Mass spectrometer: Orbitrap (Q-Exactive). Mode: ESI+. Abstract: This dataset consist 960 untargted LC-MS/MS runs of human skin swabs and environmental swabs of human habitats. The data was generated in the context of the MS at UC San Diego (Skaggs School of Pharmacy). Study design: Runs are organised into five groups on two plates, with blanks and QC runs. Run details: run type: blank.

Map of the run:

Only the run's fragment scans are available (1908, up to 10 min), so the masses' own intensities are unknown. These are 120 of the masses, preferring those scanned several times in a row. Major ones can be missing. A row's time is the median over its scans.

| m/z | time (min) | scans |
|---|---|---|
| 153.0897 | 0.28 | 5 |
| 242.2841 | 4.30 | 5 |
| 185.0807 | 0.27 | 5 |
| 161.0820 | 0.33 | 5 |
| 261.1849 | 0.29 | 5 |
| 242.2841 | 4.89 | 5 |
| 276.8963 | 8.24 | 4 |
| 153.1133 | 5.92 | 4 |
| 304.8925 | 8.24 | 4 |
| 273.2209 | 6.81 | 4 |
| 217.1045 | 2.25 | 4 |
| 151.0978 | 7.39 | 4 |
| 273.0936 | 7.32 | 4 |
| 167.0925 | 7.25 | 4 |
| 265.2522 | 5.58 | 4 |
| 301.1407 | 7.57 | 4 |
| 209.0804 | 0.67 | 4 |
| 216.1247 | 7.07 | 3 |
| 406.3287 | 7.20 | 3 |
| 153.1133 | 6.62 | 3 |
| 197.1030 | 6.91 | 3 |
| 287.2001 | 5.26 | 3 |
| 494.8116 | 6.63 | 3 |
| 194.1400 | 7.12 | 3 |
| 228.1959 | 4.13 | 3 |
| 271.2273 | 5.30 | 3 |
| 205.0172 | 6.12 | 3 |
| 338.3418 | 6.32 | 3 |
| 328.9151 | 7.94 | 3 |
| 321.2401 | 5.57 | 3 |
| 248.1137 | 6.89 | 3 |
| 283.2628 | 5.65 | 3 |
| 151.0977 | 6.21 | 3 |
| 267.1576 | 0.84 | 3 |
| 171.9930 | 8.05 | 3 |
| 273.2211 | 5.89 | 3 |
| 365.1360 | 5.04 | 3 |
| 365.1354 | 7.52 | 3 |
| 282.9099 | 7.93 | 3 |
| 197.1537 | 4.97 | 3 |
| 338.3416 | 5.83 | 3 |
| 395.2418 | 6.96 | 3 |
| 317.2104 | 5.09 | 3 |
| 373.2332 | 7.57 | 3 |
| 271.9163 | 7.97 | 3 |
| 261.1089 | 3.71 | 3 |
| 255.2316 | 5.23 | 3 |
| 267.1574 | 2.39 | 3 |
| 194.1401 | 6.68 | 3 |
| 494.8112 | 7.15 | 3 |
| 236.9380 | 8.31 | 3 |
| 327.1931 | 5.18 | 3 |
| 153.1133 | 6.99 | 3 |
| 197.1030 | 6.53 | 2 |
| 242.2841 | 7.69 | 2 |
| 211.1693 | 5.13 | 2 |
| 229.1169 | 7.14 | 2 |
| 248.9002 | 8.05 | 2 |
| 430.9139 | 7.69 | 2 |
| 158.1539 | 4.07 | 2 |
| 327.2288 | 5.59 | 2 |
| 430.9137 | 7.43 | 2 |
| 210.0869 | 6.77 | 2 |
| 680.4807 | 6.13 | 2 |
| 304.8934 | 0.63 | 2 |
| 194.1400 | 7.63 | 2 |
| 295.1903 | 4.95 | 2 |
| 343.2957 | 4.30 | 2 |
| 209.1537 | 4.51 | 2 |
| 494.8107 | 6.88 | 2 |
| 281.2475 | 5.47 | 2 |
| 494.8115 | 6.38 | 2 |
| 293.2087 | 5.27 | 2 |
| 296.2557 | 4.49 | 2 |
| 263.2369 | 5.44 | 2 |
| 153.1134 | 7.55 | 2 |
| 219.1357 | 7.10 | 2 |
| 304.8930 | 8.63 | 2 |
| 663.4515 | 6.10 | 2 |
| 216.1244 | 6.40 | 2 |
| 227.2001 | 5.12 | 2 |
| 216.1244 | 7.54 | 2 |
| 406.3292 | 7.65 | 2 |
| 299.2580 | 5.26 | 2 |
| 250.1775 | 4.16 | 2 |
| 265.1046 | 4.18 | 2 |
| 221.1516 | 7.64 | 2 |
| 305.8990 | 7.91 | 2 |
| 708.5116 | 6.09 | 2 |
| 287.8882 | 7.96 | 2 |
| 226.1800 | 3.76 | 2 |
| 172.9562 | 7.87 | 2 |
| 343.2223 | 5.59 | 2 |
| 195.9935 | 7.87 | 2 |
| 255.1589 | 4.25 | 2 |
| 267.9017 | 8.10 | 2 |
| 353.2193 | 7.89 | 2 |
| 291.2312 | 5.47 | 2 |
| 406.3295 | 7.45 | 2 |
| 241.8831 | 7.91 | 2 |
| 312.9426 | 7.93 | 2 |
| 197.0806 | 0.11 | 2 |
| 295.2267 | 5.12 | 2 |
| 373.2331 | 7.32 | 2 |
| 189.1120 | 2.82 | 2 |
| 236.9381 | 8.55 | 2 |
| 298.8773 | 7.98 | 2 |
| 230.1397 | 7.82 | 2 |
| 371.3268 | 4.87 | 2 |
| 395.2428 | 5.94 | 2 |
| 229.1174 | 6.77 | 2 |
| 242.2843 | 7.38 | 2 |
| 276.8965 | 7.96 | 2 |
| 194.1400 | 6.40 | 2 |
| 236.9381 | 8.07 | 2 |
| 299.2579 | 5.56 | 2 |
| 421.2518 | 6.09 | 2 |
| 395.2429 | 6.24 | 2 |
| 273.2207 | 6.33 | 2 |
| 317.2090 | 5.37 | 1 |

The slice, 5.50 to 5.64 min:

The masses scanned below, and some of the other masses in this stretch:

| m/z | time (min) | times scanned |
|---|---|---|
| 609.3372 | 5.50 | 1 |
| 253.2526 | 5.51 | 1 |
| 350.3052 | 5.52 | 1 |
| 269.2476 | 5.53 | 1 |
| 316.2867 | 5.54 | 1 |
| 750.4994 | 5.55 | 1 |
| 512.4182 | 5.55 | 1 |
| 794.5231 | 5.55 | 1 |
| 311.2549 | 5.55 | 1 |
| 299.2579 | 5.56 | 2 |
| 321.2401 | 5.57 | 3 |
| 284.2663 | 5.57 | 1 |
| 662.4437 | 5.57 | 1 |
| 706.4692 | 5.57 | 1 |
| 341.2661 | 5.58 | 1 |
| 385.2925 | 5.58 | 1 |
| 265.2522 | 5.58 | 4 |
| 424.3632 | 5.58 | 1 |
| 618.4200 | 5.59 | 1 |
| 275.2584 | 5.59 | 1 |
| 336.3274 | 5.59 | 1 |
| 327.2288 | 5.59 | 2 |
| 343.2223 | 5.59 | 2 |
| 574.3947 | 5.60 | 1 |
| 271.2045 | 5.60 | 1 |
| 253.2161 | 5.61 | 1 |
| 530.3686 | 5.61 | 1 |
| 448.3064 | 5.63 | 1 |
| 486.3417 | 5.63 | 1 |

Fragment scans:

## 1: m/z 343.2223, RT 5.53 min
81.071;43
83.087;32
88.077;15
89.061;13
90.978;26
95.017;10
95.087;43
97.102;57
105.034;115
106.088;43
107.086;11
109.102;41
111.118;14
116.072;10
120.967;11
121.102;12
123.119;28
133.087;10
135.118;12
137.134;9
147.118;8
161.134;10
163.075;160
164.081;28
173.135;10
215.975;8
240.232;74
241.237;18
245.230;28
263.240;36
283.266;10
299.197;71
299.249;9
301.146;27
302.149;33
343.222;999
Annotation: Best ion formula, uncertain: C17H31N2O5+. A better scan would help confirm this.
Fragment ions:
  343.222 = C17H31N2O5+ precursor
  299.197 = C15H27N2O4+ loss of C2H4O
  240.232 = C15H30NO+
  163.075 = C10H11O2+
  121.102 = C9H13+
  111.118 = C8H15+
  109.102 = C8H13+
  107.086 = C8H11+
  105.034 = C7H5O+
  97.102 = C7H13+
  88.077 = C4H10NO+

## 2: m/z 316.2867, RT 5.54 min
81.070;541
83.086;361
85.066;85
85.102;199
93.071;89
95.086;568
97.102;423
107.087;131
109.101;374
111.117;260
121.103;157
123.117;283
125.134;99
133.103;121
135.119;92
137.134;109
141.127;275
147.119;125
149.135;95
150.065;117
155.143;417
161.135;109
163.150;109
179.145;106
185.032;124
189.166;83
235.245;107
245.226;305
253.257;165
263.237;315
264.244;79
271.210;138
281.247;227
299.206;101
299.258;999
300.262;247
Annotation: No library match. No confident formula. Small ions: 111.117 C8H15+, 109.101 C8H13+, 97.102 C7H13+, 95.086 C7H11+, 85.102 C6H13+, 83.086 C6H11+, 81.070 C6H9+.

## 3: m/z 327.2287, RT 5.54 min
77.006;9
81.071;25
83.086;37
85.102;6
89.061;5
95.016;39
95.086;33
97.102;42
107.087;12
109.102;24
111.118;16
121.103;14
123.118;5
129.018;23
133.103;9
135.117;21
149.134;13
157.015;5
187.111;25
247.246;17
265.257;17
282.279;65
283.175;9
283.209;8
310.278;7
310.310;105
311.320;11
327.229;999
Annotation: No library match. No confident formula. Small ions: 135.117 C10H15+, 109.102 C8H13+, 97.102 C7H13+, 95.086 C7H11+, 85.102 C6H13+, 83.086 C6H11+.

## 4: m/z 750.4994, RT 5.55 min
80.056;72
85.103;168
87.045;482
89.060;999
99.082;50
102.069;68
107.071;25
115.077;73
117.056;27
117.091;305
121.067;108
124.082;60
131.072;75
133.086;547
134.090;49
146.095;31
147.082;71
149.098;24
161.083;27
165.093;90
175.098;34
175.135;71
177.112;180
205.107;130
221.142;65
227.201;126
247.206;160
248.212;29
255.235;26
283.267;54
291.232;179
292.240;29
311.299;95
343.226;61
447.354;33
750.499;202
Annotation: [M+NH4]+ of C38H68O13; a weak lead is CCCCCCCCCc1ccc(OCCOCCOCCOCCOCCOCCOCCOCCOCCOCCOCCC(=O)O)cc1 or something close to it.
Fragment ions:
  750.499 = C38H72NO13+ precursor
  343.226 = C22H31O3+
  291.232 = C19H31O2+
  247.206 = C17H27O+
  227.201 = C14H27O2+
  205.107 = C9H17O5+
  177.112 = C8H17O4+
  133.086 = C6H13O3+
  117.091 = C6H13O2+
  99.082 = C6H11O+
  89.060 = C4H9O2+
  87.045 = C4H7O2+
Ranked candidates for C38H68O13 [M+NH4]+:
  CCCCCCCCCc1ccc(OCCOCCOCCOCCOCCOCCOCCOCCOCCOCCOCCC(=O)O)cc1: 28%
  CCCCCCCCCc1ccc(OCCOCCOCCOCCOCCOCCOCCOCCOCCOCCOCC(=O)OC)cc1: 6%
  other: 66%

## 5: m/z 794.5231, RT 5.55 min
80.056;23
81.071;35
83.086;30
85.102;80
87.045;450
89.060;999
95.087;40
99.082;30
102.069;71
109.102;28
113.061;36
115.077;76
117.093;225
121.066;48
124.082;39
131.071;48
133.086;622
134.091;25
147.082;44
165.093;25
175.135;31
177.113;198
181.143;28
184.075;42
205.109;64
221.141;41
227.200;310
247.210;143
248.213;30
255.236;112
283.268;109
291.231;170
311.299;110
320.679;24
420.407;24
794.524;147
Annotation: Ion C40H76NO14+, likely [M+NH4]+ of C40H72O14; structure open.
Fragment ions:
  794.524 = C40H76NO14+ precursor
  227.200 = C14H27O2+
  177.113 = C8H17O4+
  147.082 = C10H11O+
  133.086 = C6H13O3+
  131.071 = C6H11O3+
  121.066 = C8H9O+
  95.087 = C7H11+
  89.060 = C4H9O2+
  87.045 = C4H7O2+
  85.102 = C6H13+
Ranked candidates for C40H72O14 [M+NH4]+:
  CCCCCCCCCc1ccc(OCCOCCOCCOCCOCCOCCOCCOCCOCCOCCOCCOCCC(=O)O)cc1: 50%
  CCCCCCCCCc1ccc(OCCOCCOCCOCCOCCOCCOCCOCCOCCOCCOCCOCC(=O)OC)cc1: 9%
  CCCCCCCCc1ccc(OCCOCCOCCOCCOCCOCCOCCOCCOCCOCCOCCOCCC(=O)OC)cc1: 6%
  other: 35%

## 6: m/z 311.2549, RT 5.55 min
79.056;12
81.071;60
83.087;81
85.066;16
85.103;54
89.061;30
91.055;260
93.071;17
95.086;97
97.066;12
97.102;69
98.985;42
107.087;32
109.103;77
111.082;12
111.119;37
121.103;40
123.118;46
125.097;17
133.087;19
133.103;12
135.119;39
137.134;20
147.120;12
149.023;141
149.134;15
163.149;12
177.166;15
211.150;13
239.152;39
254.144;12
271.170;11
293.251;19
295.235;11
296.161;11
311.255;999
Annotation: Ion formula C17H36NaO3+; adduct and structure open. This ion alone may not settle the call.

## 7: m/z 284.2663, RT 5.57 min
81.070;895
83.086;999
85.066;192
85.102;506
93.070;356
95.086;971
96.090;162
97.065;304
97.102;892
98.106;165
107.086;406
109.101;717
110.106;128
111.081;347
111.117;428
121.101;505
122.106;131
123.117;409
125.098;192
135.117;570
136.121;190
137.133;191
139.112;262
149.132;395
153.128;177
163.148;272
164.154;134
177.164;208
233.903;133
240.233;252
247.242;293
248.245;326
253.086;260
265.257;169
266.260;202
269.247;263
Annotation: Ion formula C18H35O2+; adduct and structure open. What was isolated is the M+1 isotope of that ion.

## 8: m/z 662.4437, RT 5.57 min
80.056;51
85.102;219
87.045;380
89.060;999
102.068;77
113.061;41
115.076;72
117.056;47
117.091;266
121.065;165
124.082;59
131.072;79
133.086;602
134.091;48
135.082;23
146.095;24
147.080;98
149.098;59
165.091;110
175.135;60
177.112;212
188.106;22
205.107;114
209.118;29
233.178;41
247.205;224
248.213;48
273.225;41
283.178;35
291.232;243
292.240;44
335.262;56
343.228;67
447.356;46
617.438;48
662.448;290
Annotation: Tentatively CCCCCCCCCc1ccc(OCCOCCOCCOCCOCCOCCOCCOCCOCCC(=O)O)cc1 (C34H60O11, [M+NH4]+).
Fragment ions:
  662.448 = C34H64NO11+ precursor
  343.228 = C22H31O3+
  291.232 = C19H31O2+
  247.205 = C17H27O+
  205.107 = C9H17O5+
  177.112 = C8H17O4+
  165.091 = C10H13O2+
  147.080 = C10H11O+
  133.086 = C6H13O3+
  121.065 = C8H9O+
  117.091 = C6H13O2+
  115.076 = C6H11O2+
  113.061 = C6H9O2+
  89.060 = C4H9O2+
  87.045 = C4H7O2+
  85.102 = C6H13+
Ranked candidates for C34H60O11 [M+NH4]+:
  CCCCCCCCCc1ccc(OCCOCCOCCOCCOCCOCCOCCOCCOCCC(=O)O)cc1: 55%
  CCCCCCCCCc1ccc(OCCOCCOCCOCCOCCOCCOCCOCCOCC(=O)OC)cc1: 5%
  CCCCCCCCc1ccc(OCCOCCOCCOCCOCCOCCOCCOCCOCCOCC=O)cc1: 3%
  other: 37%

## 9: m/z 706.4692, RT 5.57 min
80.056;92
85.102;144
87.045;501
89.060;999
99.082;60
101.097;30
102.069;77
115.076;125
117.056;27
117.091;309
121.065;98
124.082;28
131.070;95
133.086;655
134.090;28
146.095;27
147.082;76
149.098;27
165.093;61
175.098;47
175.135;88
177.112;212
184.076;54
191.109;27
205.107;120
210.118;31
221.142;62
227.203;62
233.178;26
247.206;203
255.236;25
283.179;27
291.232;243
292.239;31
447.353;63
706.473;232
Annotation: Ion C36H68NO12+, likely [M+NH4]+ of C36H64O12; structure open.
Fragment ions:
  706.473 = C36H68NO12+ precursor
  291.232 = C19H31O2+
  247.206 = C17H27O+
  205.107 = C9H17O5+
  184.076 = C12H10NO+
  177.112 = C8H17O4+
  175.098 = C8H15O4+
  133.086 = C6H13O3+
  131.070 = C6H11O3+
  121.065 = C8H9O+
  117.091 = C6H13O2+
  115.076 = C6H11O2+
  89.060 = C4H9O2+
  87.045 = C4H7O2+
  85.102 = C6H13+
Ranked candidates for C36H64O12 [M+NH4]+:
  CCCCCCCCCc1ccc(OCCOCCOCCOCCOCCOCCOCCOCCOCCOCCC(=O)O)cc1: 25%
  CCCCCCCCCc1ccc(OCCOCCOCCOCCOCCOCCOCCOCCOCCOCC(=O)OC)cc1: 4%
  other: 71%

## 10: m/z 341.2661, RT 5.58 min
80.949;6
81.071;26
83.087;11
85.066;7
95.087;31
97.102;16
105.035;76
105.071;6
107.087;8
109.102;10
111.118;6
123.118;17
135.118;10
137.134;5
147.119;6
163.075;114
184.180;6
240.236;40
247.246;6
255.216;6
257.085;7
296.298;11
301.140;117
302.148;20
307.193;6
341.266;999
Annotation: Ion formula C18H38NaO4+; adduct and structure open. This ion alone may not settle the call.

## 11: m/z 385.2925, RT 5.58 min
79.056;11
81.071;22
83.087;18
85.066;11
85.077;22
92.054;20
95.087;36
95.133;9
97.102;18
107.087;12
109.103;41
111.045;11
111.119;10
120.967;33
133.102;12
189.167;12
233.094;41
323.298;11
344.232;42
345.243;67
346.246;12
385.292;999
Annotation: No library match. No confident formula. Small ions: 133.102 C10H13+, 95.087 C7H11+, 85.066 C5H9O+.

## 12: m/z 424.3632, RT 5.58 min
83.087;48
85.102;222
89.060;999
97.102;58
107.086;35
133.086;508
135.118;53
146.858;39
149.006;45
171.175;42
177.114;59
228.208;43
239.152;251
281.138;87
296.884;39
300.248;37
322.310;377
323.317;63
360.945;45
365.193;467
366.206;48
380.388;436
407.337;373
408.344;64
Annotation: [M+NH4]+ of C22H46O6; a weak lead is Laureth-5, CCCCCCCCCCCCOCCOCCOCCOCCOCCO or something close to it.
Fragment ions:
  407.337 = C22H47O6+ loss of NH3
  171.175 = C11H23O+
  135.118 = C10H15+
  97.102 = C7H13+
  83.087 = C6H11+

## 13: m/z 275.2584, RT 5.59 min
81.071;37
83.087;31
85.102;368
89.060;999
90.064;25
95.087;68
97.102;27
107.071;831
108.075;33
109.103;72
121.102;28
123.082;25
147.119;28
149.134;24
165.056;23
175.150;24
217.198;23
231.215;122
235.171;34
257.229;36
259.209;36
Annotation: Ion C16H35O3+, likely [M+H]+ of C16H34O3; structure open. A better scan would help confirm this.
Fragment ions:
  107.071 = C4H11O3+
  85.102 = C6H13+
Ranked candidates for C16H34O3 [M+H]+:
  2-(2-dodecoxyethoxy)ethanol, CCCCCCCCCCCCOCCOCCO: 35%
  other: 65%

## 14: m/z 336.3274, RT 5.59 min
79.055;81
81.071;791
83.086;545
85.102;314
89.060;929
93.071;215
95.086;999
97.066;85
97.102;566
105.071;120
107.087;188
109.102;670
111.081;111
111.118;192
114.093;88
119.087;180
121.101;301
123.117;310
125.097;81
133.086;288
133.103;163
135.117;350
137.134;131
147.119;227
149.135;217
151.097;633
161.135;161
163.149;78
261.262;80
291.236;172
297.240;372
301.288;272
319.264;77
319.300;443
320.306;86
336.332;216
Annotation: Best ion formula, uncertain: C22H42NO+. A better scan would help confirm this.

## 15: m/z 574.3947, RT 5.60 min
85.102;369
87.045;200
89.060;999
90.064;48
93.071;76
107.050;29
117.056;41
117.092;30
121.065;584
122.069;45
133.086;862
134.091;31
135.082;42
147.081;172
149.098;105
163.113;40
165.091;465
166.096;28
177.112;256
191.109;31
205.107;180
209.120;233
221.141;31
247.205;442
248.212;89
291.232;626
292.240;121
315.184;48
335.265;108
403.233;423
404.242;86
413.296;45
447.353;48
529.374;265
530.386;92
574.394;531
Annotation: Best ion formula, uncertain: C30H56NO9+.
Fragment ions:
  574.394 = C30H56NO9+ precursor
  529.374 = C29H53O8+ loss of CH3NO
  403.233 = C20H35O8+
  292.240 = C19H32O2+•
  291.232 = C19H31O2+
  247.205 = C17H27O+
  209.120 = C15H15N+•
  205.107 = C9H17O5+
  177.112 = C8H17O4+
  165.091 = C10H13O2+
  163.113 = C11H15O+
  147.081 = C10H11O+
  135.082 = C9H11O+
  133.086 = C6H13O3+
  121.065 = C8H9O+
  117.056 = C5H9O3+
  93.071 = C7H9+
  89.060 = C4H9O2+
  85.102 = C6H13+

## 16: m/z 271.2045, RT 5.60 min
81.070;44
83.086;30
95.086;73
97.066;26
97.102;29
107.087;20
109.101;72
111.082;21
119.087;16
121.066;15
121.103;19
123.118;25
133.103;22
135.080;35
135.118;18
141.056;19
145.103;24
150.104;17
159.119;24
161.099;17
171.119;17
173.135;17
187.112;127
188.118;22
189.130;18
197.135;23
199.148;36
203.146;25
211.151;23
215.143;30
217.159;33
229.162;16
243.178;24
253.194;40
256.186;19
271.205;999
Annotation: Best ion formula, uncertain: C19H27O+.
Fragment ions:
  271.205 = C19H27O+ precursor
  217.159 = C15H21O+ loss of C4H6
  215.143 = C15H19O+ loss of C4H8
  187.112 = C13H15O+ loss of C6H12
  150.104 = C10H14O+•
  135.080 = C9H11O+
  121.066 = C8H9O+
  119.087 = C9H11+
  111.082 = C7H11O+
  109.101 = C8H13+
  97.102 = C7H13+
  95.086 = C7H11+
  83.086 = C6H11+
  81.070 = C6H9+

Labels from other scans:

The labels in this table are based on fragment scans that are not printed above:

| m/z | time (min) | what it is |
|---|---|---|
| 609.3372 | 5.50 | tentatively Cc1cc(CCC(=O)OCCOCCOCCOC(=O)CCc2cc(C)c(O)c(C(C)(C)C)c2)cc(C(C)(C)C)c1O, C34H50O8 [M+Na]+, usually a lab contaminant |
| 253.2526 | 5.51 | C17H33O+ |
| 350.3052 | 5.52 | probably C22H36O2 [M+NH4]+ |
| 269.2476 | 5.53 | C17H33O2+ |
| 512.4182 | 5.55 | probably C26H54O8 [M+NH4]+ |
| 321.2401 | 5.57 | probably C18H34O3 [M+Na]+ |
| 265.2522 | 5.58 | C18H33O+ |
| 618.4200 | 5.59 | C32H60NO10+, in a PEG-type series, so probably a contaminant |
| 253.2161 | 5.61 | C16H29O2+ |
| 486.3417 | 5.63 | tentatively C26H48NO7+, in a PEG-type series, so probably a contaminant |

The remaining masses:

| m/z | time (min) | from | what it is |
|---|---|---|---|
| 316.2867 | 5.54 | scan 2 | unknown |
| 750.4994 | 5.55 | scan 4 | tentatively CCCCCCCCCc1ccc(OCCOCCOCCOCCOCCOCCOCCOCCOCCOCCOCCC(=O)O)cc1 or an isomer, C38H68O13 [M+NH4]+, usually a lab contaminant |
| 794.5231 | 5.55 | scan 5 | probably C40H72O14 [M+NH4]+ |
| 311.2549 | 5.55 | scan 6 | probably C17H36NaO3+ |
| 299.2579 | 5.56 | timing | probably [M+H]+ of the molecule that gives 321.2401 (C18H34O3) |
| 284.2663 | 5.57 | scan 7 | perhaps an isotope peak of C18H35O2+ |
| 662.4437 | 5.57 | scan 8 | tentatively CCCCCCCCCc1ccc(OCCOCCOCCOCCOCCOCCOCCOCCOCCC(=O)O)cc1, C34H60O11 [M+NH4]+, usually a lab contaminant |
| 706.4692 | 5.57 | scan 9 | probably C36H64O12 [M+NH4]+, in a PEG-type series, so probably a contaminant |
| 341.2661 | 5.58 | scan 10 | probably C18H38NaO4+ |
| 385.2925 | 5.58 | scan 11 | unknown |
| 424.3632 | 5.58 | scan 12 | tentatively Laureth-5 or an isomer, C22H46O6 [M+NH4]+, usually a lab contaminant |
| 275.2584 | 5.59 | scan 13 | probably C16H34O3 [M+H]+ |
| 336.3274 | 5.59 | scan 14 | tentatively C22H42NO+ |
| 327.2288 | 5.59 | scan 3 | unknown |
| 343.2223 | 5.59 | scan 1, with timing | tentatively C17H31N2O5+, though it may just be [M+2Na-H]+ of the molecule that gives 321.2401 (C18H34O3) |
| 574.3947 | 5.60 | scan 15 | tentatively C30H56NO9+, in a PEG-type series, so probably a contaminant |
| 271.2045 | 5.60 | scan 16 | tentatively C19H27O+ |
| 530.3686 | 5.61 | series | likely an ethoxylated polymer, one of a series 44.026 Da apart in neutral mass |
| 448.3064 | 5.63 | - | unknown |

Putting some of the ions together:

- At 5.57 min, 2 masses probably come from one molecule, C18H34O3: 321.2401 [M+Na]+ and 299.2579 [M+H]+.